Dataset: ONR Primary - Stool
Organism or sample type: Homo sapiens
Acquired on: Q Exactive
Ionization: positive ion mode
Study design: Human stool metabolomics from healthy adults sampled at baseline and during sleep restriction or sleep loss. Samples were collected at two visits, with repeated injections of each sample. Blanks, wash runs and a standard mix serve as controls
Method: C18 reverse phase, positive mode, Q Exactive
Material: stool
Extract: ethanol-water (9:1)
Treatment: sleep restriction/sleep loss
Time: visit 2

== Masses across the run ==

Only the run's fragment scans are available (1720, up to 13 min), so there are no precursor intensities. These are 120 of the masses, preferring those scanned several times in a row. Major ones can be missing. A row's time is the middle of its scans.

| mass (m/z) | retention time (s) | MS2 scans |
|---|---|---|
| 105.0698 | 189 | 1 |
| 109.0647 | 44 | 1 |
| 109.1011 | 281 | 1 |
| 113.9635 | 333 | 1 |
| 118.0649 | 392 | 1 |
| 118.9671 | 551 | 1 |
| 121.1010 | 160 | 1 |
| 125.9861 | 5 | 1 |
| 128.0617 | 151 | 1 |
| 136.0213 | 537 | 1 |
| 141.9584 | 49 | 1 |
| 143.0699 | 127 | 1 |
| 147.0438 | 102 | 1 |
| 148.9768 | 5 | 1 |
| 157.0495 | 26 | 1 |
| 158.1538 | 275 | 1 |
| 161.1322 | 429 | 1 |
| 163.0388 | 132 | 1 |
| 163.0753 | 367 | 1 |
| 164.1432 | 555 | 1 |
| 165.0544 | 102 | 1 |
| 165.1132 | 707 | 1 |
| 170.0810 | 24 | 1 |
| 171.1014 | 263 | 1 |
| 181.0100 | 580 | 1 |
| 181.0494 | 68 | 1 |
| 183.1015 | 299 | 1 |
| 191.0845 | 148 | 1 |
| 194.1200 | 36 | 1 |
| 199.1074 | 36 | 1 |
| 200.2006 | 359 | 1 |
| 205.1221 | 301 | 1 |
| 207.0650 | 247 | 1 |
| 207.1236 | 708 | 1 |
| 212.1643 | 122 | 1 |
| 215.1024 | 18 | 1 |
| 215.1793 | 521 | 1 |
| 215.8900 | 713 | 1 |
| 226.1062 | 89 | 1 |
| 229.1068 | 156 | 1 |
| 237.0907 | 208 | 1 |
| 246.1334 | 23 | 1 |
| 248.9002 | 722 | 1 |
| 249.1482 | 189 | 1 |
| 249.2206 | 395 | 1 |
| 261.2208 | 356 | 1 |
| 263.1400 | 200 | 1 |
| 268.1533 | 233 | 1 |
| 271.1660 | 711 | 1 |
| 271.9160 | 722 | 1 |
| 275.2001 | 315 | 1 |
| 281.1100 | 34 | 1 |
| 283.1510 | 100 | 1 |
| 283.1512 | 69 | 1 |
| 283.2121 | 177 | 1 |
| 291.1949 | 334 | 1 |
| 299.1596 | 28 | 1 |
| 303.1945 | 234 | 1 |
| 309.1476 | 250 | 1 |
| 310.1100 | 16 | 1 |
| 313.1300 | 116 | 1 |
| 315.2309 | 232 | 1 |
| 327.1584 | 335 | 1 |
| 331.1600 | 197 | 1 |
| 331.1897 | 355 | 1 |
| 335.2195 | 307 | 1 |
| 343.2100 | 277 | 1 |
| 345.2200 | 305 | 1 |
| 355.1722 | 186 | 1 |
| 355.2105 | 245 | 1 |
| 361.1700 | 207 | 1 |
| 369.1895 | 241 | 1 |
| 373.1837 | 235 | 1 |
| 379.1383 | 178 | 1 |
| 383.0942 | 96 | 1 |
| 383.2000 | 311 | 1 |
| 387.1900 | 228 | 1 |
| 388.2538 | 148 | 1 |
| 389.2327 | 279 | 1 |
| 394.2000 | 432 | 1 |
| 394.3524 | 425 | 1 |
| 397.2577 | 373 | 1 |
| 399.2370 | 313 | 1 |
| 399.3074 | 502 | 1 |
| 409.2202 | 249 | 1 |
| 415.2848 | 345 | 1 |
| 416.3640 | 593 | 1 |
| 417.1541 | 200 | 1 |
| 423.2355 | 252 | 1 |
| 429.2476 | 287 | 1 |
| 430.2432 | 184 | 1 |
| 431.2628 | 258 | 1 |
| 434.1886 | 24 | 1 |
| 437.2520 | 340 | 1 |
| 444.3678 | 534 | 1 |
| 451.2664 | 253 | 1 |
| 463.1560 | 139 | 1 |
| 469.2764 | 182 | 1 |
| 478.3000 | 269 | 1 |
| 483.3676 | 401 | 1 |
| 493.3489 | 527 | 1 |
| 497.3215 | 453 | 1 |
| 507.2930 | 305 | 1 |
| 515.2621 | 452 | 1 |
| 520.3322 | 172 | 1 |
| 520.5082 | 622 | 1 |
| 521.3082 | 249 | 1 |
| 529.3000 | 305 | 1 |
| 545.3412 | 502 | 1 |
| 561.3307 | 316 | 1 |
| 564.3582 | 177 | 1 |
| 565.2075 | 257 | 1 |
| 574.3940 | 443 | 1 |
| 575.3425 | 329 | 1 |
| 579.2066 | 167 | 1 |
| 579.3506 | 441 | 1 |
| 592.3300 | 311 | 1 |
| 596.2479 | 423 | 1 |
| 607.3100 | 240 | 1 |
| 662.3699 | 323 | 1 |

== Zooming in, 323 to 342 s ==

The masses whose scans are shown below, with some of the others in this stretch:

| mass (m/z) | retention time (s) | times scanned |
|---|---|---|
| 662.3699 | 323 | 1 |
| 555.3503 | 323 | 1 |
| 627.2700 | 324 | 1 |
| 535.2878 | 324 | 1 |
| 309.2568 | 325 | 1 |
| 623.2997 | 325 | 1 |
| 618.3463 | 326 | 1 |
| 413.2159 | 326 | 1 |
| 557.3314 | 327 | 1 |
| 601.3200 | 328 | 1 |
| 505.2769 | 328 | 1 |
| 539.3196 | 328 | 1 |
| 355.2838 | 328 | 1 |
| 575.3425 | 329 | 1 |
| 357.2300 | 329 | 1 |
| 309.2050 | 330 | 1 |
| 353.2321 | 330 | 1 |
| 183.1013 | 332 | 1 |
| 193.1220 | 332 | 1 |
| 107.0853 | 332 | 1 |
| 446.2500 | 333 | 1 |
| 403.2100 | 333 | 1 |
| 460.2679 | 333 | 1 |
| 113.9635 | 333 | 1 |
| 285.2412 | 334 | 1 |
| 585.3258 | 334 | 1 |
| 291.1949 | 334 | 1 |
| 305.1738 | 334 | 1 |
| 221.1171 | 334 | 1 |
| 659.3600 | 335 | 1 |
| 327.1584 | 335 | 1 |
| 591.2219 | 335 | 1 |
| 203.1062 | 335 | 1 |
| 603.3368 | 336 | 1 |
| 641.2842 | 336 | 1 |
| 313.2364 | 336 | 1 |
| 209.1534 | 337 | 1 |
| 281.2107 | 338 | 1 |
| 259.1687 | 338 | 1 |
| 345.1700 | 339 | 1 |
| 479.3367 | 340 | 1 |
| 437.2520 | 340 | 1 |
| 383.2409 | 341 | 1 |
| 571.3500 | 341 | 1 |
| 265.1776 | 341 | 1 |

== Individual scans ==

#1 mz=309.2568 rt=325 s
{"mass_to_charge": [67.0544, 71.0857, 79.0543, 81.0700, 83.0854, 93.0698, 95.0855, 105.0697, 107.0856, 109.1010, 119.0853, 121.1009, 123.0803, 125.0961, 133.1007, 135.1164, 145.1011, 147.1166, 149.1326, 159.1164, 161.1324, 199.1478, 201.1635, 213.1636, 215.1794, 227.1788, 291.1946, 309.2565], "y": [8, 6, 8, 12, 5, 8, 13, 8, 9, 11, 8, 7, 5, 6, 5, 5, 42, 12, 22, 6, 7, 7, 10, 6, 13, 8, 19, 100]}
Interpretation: The ion is C23H33+. May be an in-source fragment. Estimated probability 0.98.
Annotated peaks: 309.2565 = C23H33+ precursor; 227.1788 = C17H23+ loss of C6H10; 215.1794 = C16H23+ loss of C7H10; 213.1636 = C16H21+ loss of C7H12; 201.1635 = C15H21+; 199.1478 = C15H19+; 161.1324 = C12H17+; 159.1164 = C12H15+; 149.1326 = C11H17+; 147.1166 = C11H15+; 145.1011 = C11H13+; 135.1164 = C10H15+; 133.1007 = C10H13+; 121.1009 = C9H13+; 119.0853 = C9H11+; 109.1010 = C8H13+; 107.0856 = C8H11+; 105.0697 = C8H9+; 95.0855 = C7H11+; 93.0698 = C7H9+; 83.0854 = C6H11+; 81.0700 = C6H9+; 79.0543 = C6H7+; 71.0857 = C5H11+; 67.0544 = C5H7+

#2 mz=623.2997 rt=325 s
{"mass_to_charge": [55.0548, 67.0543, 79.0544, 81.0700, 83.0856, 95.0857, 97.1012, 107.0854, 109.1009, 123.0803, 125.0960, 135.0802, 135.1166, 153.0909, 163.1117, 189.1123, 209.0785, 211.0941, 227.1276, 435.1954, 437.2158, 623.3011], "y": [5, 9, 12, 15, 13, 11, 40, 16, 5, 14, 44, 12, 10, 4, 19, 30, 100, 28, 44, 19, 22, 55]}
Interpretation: Tentative composition C30H48NaO12+. Estimated probability 0.58.
Annotated peaks: 623.3011 = C30H48NaO12+ precursor; 227.1276 = C12H19O4+; 211.0941 = C9H16NaO4+; 209.0785 = C9H14NaO4+; 189.1123 = C9H17O4+; 163.1117 = C11H15O+; 153.0909 = C9H13O2+; 135.1166 = C10H15+; 135.0802 = C9H11O+; 125.0960 = C8H13O+; 123.0803 = C8H11O+; 109.1009 = C8H13+; 107.0854 = C8H11+; 97.1012 = C7H13+; 95.0857 = C7H11+; 83.0856 = C6H11+; 81.0700 = C6H9+; 79.0544 = C6H7+; 67.0543 = C5H7+; 55.0548 = C4H7+

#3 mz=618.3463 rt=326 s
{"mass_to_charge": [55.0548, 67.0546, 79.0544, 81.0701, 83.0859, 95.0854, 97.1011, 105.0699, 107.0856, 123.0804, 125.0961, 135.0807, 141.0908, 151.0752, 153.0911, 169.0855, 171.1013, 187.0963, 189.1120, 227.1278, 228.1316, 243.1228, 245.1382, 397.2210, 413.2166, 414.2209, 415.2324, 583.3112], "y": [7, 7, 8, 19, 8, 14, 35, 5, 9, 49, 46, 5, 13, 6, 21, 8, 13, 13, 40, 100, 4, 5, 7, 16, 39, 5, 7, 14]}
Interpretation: Ranked ion formulas (unconfirmed): C30H52NO12+, score 0.29. Precursor loses H2O + NH3 to 583.3112. Fragments with one fitting formula: 171.1013 C9H15O3+, 153.0911 C9H13O2+, 141.0908 C8H13O2+, 135.0807 C9H11O+, 125.0961 C8H13O+, 123.0804 C8H11O+, 107.0856 C8H11+, 105.0699 C8H9+, 97.1011 C7H13+, 95.0854 C7H11+, 83.0859 C6H11+, 81.0701 C6H9+, 79.0544 C6H7+, 67.0546 C5H7+, 55.0548 C4H7+.

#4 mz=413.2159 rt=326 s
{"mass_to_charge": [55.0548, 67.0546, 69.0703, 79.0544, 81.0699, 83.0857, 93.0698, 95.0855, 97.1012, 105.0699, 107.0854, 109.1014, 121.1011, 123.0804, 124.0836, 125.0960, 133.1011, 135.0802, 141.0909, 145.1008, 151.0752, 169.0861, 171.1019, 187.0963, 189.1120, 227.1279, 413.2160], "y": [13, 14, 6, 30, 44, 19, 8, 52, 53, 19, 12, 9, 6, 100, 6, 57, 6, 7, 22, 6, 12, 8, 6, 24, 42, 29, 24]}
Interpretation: Ion C21H33O8+, likely [M+H]+ of C21H32O8; structure open. A better scan would help confirm this. Estimated probability 0.72.
Annotated peaks: 413.2160 = C21H33O8+ precursor; 227.1279 = C12H19O4+; 189.1120 = C9H17O4+; 187.0963 = C9H15O4+; 171.1019 = C9H15O3+; 169.0861 = C9H13O3+; 151.0752 = C9H11O2+; 145.1008 = C11H13+; 141.0909 = C8H13O2+; 135.0802 = C9H11O+; 133.1011 = C10H13+; 125.0960 = C8H13O+; 123.0804 = C8H11O+; 121.1011 = C9H13+; 109.1014 = C8H13+; 107.0854 = C8H11+; 105.0699 = C8H9+; 97.1012 = C7H13+; 95.0855 = C7H11+; 93.0698 = C7H9+; 83.0857 = C6H11+; 81.0699 = C6H9+; 79.0544 = C6H7+; 69.0703 = C5H9+; 67.0546 = C5H7+; 55.0548 = C4H7+

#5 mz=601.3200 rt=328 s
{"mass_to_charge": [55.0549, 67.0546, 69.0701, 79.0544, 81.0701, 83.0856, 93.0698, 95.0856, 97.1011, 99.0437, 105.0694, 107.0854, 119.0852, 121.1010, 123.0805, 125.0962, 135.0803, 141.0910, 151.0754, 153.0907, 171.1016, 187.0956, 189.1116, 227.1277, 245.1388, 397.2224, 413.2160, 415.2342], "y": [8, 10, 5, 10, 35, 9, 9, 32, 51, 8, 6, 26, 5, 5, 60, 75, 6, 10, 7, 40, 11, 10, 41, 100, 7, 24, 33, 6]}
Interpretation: Ion C30H49O12+, likely [M+H]+ of C30H48O12; structure open. A better scan would help confirm this. Estimated probability 0.86.
Annotated peaks: 413.2160 = C21H33O8+; 397.2224 = C21H33O7+; 245.1388 = C12H21O5+; 227.1277 = C12H19O4+; 189.1116 = C9H17O4+; 187.0956 = C9H15O4+; 171.1016 = C9H15O3+; 153.0907 = C9H13O2+; 151.0754 = C9H11O2+; 141.0910 = C8H13O2+; 135.0803 = C9H11O+; 125.0962 = C8H13O+; 123.0805 = C8H11O+; 121.1010 = C9H13+; 119.0852 = C9H11+; 107.0854 = C8H11+; 105.0694 = C8H9+; 99.0437 = C5H7O2+; 97.1011 = C7H13+; 95.0856 = C7H11+; 93.0698 = C7H9+; 83.0856 = C6H11+; 81.0701 = C6H9+; 79.0544 = C6H7+; 69.0701 = C5H9+; 67.0546 = C5H7+; 55.0549 = C4H7+

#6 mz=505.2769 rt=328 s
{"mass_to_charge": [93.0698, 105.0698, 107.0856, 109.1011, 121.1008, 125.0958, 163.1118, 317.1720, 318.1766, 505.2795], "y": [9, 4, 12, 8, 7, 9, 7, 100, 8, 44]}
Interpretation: Ion C26H42NaO8+, likely [M+Na]+ of C26H42O8; structure open. Estimated probability 0.93.
Annotated peaks: 505.2795 = C26H42NaO8+ precursor; 317.1720 = C17H26NaO4+; 163.1118 = C11H15O+; 125.0958 = C8H13O+; 121.1008 = C9H13+; 109.1011 = C8H13+; 107.0856 = C8H11+; 105.0698 = C8H9+; 93.0698 = C7H9+

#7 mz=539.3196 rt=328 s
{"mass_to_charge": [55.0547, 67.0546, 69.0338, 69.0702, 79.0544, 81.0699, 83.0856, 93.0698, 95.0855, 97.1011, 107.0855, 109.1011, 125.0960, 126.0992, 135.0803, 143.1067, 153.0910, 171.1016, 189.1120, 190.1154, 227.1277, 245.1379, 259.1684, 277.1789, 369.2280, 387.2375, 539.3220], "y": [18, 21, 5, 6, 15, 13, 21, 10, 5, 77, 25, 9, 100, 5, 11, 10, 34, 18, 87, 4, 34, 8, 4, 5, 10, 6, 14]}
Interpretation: Tentative composition C29H47O9+. This ion alone may not settle the call. Estimated probability 0.77.
Annotated peaks: 539.3220 = C29H47O9+ precursor; 387.2375 = C20H35O7+; 369.2280 = C20H33O6+; 277.1789 = C17H25O3+; 259.1684 = C17H23O2+; 245.1379 = C12H21O5+; 227.1277 = C12H19O4+; 189.1120 = C9H17O4+; 171.1016 = C9H15O3+; 153.0910 = C9H13O2+; 143.1067 = C8H15O2+; 135.0803 = C9H11O+; 125.0960 = C8H13O+; 109.1011 = C8H13+; 107.0855 = C8H11+; 97.1011 = C7H13+; 95.0855 = C7H11+; 93.0698 = C7H9+; 83.0856 = C6H11+; 81.0699 = C6H9+; 79.0544 = C6H7+; 69.0702 = C5H9+; 69.0338 = C4H5O+; 67.0546 = C5H7+; 55.0547 = C4H7+

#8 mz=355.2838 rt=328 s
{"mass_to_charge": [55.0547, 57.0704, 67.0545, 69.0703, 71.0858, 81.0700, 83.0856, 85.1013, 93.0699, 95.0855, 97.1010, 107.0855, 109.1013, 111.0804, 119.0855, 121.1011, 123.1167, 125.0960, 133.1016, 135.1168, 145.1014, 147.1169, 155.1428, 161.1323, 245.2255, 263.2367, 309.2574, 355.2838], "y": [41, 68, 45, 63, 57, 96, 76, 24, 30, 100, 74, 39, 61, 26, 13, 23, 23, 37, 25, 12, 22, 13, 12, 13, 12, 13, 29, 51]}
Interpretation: The ion is C21H39O4+. Estimated probability 1.00.
Annotated peaks: 355.2838 = C21H39O4+ precursor; 263.2367 = C18H31O+ loss of C3H8O3; 245.2255 = C18H29+; 161.1323 = C12H17+; 155.1428 = C10H19O+; 147.1169 = C11H15+; 145.1014 = C11H13+; 135.1168 = C10H15+; 133.1016 = C10H13+; 125.0960 = C8H13O+; 123.1167 = C9H15+; 121.1011 = C9H13+; 119.0855 = C9H11+; 111.0804 = C7H11O+; 109.1013 = C8H13+; 107.0855 = C8H11+; 97.1010 = C7H13+; 95.0855 = C7H11+; 93.0699 = C7H9+; 85.1013 = C6H13+; 83.0856 = C6H11+; 81.0700 = C6H9+; 71.0858 = C5H11+; 69.0703 = C5H9+; 67.0545 = C5H7+; 57.0704 = C4H9+; 55.0547 = C4H7+

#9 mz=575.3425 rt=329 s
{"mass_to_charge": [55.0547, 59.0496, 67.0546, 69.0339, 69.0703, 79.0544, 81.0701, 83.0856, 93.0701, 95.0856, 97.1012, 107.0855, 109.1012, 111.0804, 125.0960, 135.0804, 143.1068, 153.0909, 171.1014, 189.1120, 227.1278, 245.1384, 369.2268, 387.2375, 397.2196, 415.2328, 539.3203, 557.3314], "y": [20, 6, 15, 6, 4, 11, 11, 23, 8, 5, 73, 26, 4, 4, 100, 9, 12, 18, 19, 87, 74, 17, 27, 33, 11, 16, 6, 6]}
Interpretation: Tentative composition C29H51O11+.
Annotated peaks: 557.3314 = C29H49O10+ loss of H2O; 539.3203 = C29H47O9+ loss of 2 H2O; 415.2328 = C21H35O8+; 387.2375 = C20H35O7+; 369.2268 = C20H33O6+; 245.1384 = C12H21O5+; 227.1278 = C12H19O4+; 189.1120 = C9H17O4+; 171.1014 = C9H15O3+; 153.0909 = C9H13O2+; 143.1068 = C8H15O2+; 135.0804 = C9H11O+; 125.0960 = C8H13O+; 111.0804 = C7H11O+; 109.1012 = C8H13+; 107.0855 = C8H11+; 97.1012 = C7H13+; 95.0856 = C7H11+; 93.0701 = C7H9+; 83.0856 = C6H11+; 81.0701 = C6H9+; 79.0544 = C6H7+; 69.0703 = C5H9+; 69.0339 = C4H5O+; 67.0546 = C5H7+; 59.0496 = C3H7O+; 55.0547 = C4H7+

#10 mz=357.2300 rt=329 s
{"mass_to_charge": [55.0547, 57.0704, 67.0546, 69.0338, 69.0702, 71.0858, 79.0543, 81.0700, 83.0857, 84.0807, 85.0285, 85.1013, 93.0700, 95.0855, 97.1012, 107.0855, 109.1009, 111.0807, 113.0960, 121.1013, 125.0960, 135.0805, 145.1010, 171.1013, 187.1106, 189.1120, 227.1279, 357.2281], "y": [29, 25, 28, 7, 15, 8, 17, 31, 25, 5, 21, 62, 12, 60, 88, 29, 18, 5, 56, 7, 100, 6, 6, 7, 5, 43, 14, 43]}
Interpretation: Fragments with one fitting formula: 145.1010 C11H13+, 135.0805 C9H11O+, 125.0960 C8H13O+, 121.1013 C9H13+, 113.0960 C7H13O+, 111.0807 C7H11O+, 109.1009 C8H13+, 107.0855 C8H11+, 97.1012 C7H13+, 95.0855 C7H11+, 93.0700 C7H9+, 85.1013 C6H13+, 85.0285 C4H5O2+, 84.0807 C5H10N+, 83.0857 C6H11+, 81.0700 C6H9+, 79.0543 C6H7+, 71.0858 C5H11+, 69.0702 C5H9+, 69.0338 C4H5O+, 67.0546 C5H7+, 57.0704 C4H9+, 55.0547 C4H7+.

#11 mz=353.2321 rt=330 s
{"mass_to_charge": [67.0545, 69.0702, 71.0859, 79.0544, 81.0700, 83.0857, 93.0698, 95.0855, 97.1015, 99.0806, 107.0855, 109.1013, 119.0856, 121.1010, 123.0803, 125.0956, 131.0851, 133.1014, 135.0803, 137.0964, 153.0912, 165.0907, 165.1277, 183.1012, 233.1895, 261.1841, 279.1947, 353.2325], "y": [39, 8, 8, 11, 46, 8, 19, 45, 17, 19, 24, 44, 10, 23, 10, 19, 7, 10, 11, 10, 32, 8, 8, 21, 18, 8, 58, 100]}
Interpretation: The ion is C20H33O5+. Estimated probability 0.96.
Annotated peaks: 353.2325 = C20H33O5+ precursor; 279.1947 = C17H27O3+ loss of C3H6O2; 261.1841 = C17H25O2+ loss of C3H8O3; 233.1895 = C16H25O+; 183.1012 = C10H15O3+; 165.1277 = C11H17O+; 165.0907 = C10H13O2+; 153.0912 = C9H13O2+; 137.0964 = C9H13O+; 135.0803 = C9H11O+; 133.1014 = C10H13+; 131.0851 = C10H11+; 125.0956 = C8H13O+; 123.0803 = C8H11O+; 121.1010 = C9H13+; 119.0856 = C9H11+; 109.1013 = C8H13+; 107.0855 = C8H11+; 99.0806 = C6H11O+; 97.1015 = C7H13+; 95.0855 = C7H11+; 93.0698 = C7H9+; 83.0857 = C6H11+; 81.0700 = C6H9+; 79.0544 = C6H7+; 71.0859 = C5H11+; 69.0702 = C5H9+; 67.0545 = C5H7+

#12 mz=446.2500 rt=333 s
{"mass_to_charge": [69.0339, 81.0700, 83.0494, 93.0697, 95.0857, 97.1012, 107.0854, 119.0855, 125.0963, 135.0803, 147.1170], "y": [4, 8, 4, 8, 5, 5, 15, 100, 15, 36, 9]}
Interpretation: Formula only (level 4): C24H33N5O2, [M+Na]+.
Annotated peaks: 147.1170 = C11H15+; 135.0803 = C9H11O+; 125.0963 = C8H13O+; 119.0855 = C9H11+; 107.0854 = C8H11+; 97.1012 = C7H13+; 95.0857 = C7H11+; 93.0697 = C7H9+; 83.0494 = C5H7O+; 81.0700 = C6H9+; 69.0339 = C4H5O+

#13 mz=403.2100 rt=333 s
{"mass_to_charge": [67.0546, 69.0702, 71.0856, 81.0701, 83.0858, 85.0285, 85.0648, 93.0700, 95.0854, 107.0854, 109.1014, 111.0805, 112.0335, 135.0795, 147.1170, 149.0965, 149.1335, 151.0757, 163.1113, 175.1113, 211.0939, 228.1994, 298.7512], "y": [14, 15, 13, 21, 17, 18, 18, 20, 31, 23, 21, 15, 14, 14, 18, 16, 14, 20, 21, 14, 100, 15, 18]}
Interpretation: Fragments with one fitting formula: 163.1113 C11H15O+, 151.0757 C9H11O2+, 149.0965 C10H13O+, 147.1170 C11H15+, 111.0805 C7H11O+, 109.1014 C8H13+, 107.0854 C8H11+, 95.0854 C7H11+, 93.0700 C7H9+, 85.0648 C5H9O+, 85.0285 C4H5O2+, 83.0858 C6H11+, 81.0701 C6H9+, 71.0856 C5H11+, 69.0702 C5H9+, 67.0546 C5H7+.

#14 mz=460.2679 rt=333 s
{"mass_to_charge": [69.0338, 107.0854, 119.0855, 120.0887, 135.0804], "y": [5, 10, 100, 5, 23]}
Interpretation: Tentative composition C27H34N5O2+. A better scan would help confirm this. Estimated probability 0.78.
Annotated peaks: 135.0804 = C9H11O+; 119.0855 = C9H11+; 107.0854 = C8H11+; 69.0338 = C4H5O+

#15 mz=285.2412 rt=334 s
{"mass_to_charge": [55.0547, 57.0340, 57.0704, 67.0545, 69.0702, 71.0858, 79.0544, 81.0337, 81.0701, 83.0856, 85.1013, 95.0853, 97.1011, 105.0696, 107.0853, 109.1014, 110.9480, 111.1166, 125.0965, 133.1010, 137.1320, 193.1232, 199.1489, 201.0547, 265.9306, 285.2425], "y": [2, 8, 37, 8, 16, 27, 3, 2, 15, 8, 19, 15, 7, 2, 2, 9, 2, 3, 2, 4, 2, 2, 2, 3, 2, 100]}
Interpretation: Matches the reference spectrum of MG 14:0: C17H34O4, ion [M+H-H2O]+.
Annotated peaks: 285.2425 = C17H33O3+ precursor; 137.1320 = C10H17+; 111.1166 = C8H15+; 109.1014 = C8H13+; 97.1011 = C7H13+; 95.0853 = C7H11+; 85.1013 = C6H13+; 83.0856 = C6H11+; 81.0701 = C6H9+; 79.0544 = C6H7+; 71.0858 = C5H11+; 69.0702 = C5H9+; 67.0545 = C5H7+; 57.0704 = C4H9+; 57.0340 = C3H5O+; 55.0547 = C4H7+

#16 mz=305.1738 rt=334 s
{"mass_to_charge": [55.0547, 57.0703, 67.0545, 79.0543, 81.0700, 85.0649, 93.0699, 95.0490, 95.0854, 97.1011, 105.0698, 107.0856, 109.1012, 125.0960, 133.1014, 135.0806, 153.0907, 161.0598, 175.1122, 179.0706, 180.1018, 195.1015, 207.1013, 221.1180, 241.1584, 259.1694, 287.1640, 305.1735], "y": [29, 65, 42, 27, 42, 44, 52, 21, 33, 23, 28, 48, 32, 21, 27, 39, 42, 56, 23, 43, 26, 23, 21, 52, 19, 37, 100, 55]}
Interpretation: Tentative composition C18H25O4+. Estimated probability 0.78.
Annotated peaks: 305.1735 = C18H25O4+ precursor; 287.1640 = C18H23O3+ loss of H2O; 259.1694 = C17H23O2+ loss of CH2O2; 241.1584 = C17H21O+ loss of CH2O2 + H2O; 221.1180 = C13H17O3+ loss of C5H8O; 207.1013 = C12H15O3+ loss of C6H10O; 195.1015 = C11H15O3+; 179.0706 = C10H11O3+; 175.1122 = C12H15O+; 161.0598 = C10H9O2+; 153.0907 = C9H13O2+; 135.0806 = C9H11O+; 133.1014 = C10H13+; 125.0960 = C8H13O+; 109.1012 = C8H13+; 107.0856 = C8H11+; 105.0698 = C8H9+; 97.1011 = C7H13+; 95.0854 = C7H11+; 95.0490 = C6H7O+; 93.0699 = C7H9+; 85.0649 = C5H9O+; 81.0700 = C6H9+; 79.0543 = C6H7+; 67.0545 = C5H7+; 57.0703 = C4H9+; 55.0547 = C4H7+

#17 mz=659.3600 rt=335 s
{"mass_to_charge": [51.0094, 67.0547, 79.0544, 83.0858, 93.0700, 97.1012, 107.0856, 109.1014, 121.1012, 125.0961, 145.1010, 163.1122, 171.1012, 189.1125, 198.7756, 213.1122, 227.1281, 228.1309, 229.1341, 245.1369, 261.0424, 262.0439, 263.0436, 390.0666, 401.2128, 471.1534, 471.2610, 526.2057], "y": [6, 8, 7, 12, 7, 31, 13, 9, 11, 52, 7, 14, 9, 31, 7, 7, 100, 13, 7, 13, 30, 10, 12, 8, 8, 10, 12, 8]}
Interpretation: Fragments with one fitting formula: 171.1012 C9H15O3+, 163.1122 C11H15O+, 145.1010 C11H13+, 125.0961 C8H13O+, 121.1012 C9H13+, 109.1014 C8H13+, 107.0856 C8H11+, 97.1012 C7H13+, 93.0700 C7H9+, 83.0858 C6H11+, 79.0544 C6H7+, 67.0547 C5H7+.

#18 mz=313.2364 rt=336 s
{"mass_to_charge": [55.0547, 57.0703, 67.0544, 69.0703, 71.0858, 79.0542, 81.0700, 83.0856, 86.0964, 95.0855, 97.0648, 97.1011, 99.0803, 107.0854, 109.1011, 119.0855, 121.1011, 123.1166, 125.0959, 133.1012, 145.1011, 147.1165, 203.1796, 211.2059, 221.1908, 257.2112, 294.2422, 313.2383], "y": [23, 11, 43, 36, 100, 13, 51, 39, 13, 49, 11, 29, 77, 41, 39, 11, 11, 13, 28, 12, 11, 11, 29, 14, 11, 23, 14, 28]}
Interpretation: Fragments with one fitting formula: 125.0959 C8H13O+, 123.1166 C9H15+, 121.1011 C9H13+, 109.1011 C8H13+, 107.0854 C8H11+, 99.0803 C6H11O+, 97.1011 C7H13+, 97.0648 C6H9O+, 95.0855 C7H11+, 86.0964 C5H12N+, 83.0856 C6H11+, 81.0700 C6H9+, 79.0542 C6H7+, 71.0858 C5H11+, 69.0703 C5H9+, 67.0544 C5H7+, 57.0703 C4H9+, 55.0547 C4H7+.

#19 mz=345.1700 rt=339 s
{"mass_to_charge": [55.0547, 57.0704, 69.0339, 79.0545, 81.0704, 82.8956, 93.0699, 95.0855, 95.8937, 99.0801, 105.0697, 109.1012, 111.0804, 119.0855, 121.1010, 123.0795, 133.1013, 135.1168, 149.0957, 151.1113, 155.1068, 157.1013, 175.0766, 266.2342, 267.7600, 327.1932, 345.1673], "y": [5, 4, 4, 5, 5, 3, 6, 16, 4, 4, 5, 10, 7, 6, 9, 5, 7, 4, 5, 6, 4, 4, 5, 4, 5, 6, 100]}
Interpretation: Ranked ion formulas (unconfirmed): C20H25O5+, score 0.17; C21H21N4O+, score 0.15. Fragments with one fitting formula: 157.1013 C12H13+, 155.1068 C9H15O2+, 151.1113 C10H15O+, 149.0957 C10H13O+, 135.1168 C10H15+, 133.1013 C10H13+, 121.1010 C9H13+, 119.0855 C9H11+, 111.0804 C7H11O+, 109.1012 C8H13+, 105.0697 C8H9+, 99.0801 C6H11O+, 95.0855 C7H11+, 93.0699 C7H9+, 81.0704 C6H9+, 79.0545 C6H7+, 69.0339 C4H5O+, 57.0704 C4H9+, 55.0547 C4H7+.

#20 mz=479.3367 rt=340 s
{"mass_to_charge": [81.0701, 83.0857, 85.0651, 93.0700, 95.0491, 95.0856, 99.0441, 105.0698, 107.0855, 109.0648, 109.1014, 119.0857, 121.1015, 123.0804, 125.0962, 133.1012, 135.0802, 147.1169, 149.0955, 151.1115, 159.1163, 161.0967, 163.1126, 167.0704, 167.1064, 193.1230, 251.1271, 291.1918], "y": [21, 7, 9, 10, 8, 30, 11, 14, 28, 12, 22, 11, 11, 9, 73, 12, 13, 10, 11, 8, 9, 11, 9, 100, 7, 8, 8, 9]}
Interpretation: Tentative composition C28H47O6+. Estimated probability 0.59.
Annotated peaks: 251.1271 = C14H19O4+; 193.1230 = C12H17O2+; 167.1064 = C10H15O2+; 167.0704 = C9H11O3+; 163.1126 = C11H15O+; 161.0967 = C11H13O+; 159.1163 = C12H15+; 151.1115 = C10H15O+; 149.0955 = C10H13O+; 147.1169 = C11H15+; 135.0802 = C9H11O+; 133.1012 = C10H13+; 125.0962 = C8H13O+; 123.0804 = C8H11O+; 121.1015 = C9H13+; 119.0857 = C9H11+; 109.1014 = C8H13+; 109.0648 = C7H9O+; 107.0855 = C8H11+; 105.0698 = C8H9+; 99.0441 = C5H7O2+; 95.0856 = C7H11+; 95.0491 = C6H7O+; 93.0700 = C7H9+; 85.0651 = C5H9O+; 83.0857 = C6H11+; 81.0701 = C6H9+

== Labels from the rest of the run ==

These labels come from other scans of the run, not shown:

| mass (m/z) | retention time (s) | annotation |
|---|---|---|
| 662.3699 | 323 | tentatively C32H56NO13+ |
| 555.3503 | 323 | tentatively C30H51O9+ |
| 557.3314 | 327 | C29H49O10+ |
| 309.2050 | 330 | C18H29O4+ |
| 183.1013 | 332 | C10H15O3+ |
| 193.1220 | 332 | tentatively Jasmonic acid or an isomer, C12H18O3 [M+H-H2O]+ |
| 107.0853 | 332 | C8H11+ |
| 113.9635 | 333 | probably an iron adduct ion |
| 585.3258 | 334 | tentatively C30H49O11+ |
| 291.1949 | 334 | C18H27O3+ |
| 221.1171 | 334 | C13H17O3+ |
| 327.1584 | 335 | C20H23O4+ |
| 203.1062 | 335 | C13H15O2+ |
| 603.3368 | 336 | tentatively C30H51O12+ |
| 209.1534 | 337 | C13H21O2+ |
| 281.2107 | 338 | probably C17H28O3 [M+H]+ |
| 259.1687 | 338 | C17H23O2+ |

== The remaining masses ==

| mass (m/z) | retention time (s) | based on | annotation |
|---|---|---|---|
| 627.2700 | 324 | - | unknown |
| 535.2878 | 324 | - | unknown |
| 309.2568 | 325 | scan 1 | probably C23H33+ |
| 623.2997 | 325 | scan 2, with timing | probably [M+Na]+ of the molecule that gives 601.3200 (C30H48O12) |
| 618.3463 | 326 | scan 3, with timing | probably [M+NH4]+ of the molecule that gives 601.3200 (C30H48O12) |
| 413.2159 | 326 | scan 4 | probably C21H32O8 [M+H]+ |
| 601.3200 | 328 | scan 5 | probably C30H48O12 [M+H]+ |
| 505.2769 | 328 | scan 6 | probably C26H42O8 [M+Na]+ |
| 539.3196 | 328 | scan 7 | tentatively C29H47O9+ |
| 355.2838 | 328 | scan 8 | C21H39O4+ |
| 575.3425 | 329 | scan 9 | tentatively C29H51O11+ |
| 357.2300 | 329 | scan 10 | unknown |
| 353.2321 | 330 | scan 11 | C20H33O5+ |
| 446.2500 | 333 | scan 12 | probably C24H33N5O2 [M+Na]+ |
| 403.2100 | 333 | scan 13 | unknown |
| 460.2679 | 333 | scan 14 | tentatively C27H34N5O2+ |
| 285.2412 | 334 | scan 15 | putatively MG 14:0, C17H34O4 [M+H-H2O]+ |
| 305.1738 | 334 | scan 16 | tentatively C18H25O4+ |
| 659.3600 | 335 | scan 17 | unknown |
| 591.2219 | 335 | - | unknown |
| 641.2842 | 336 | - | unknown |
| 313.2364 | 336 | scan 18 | unknown |
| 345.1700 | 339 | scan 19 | unknown |
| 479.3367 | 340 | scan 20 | tentatively C28H47O6+ |
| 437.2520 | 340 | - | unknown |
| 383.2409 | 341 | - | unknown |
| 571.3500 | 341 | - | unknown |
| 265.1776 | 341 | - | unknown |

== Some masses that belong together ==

- At 328 s, 3 masses probably come from one molecule, C30H48O12: 601.3200 [M+H]+, 623.2997 [M+Na]+ and 618.3463 [M+NH4]+.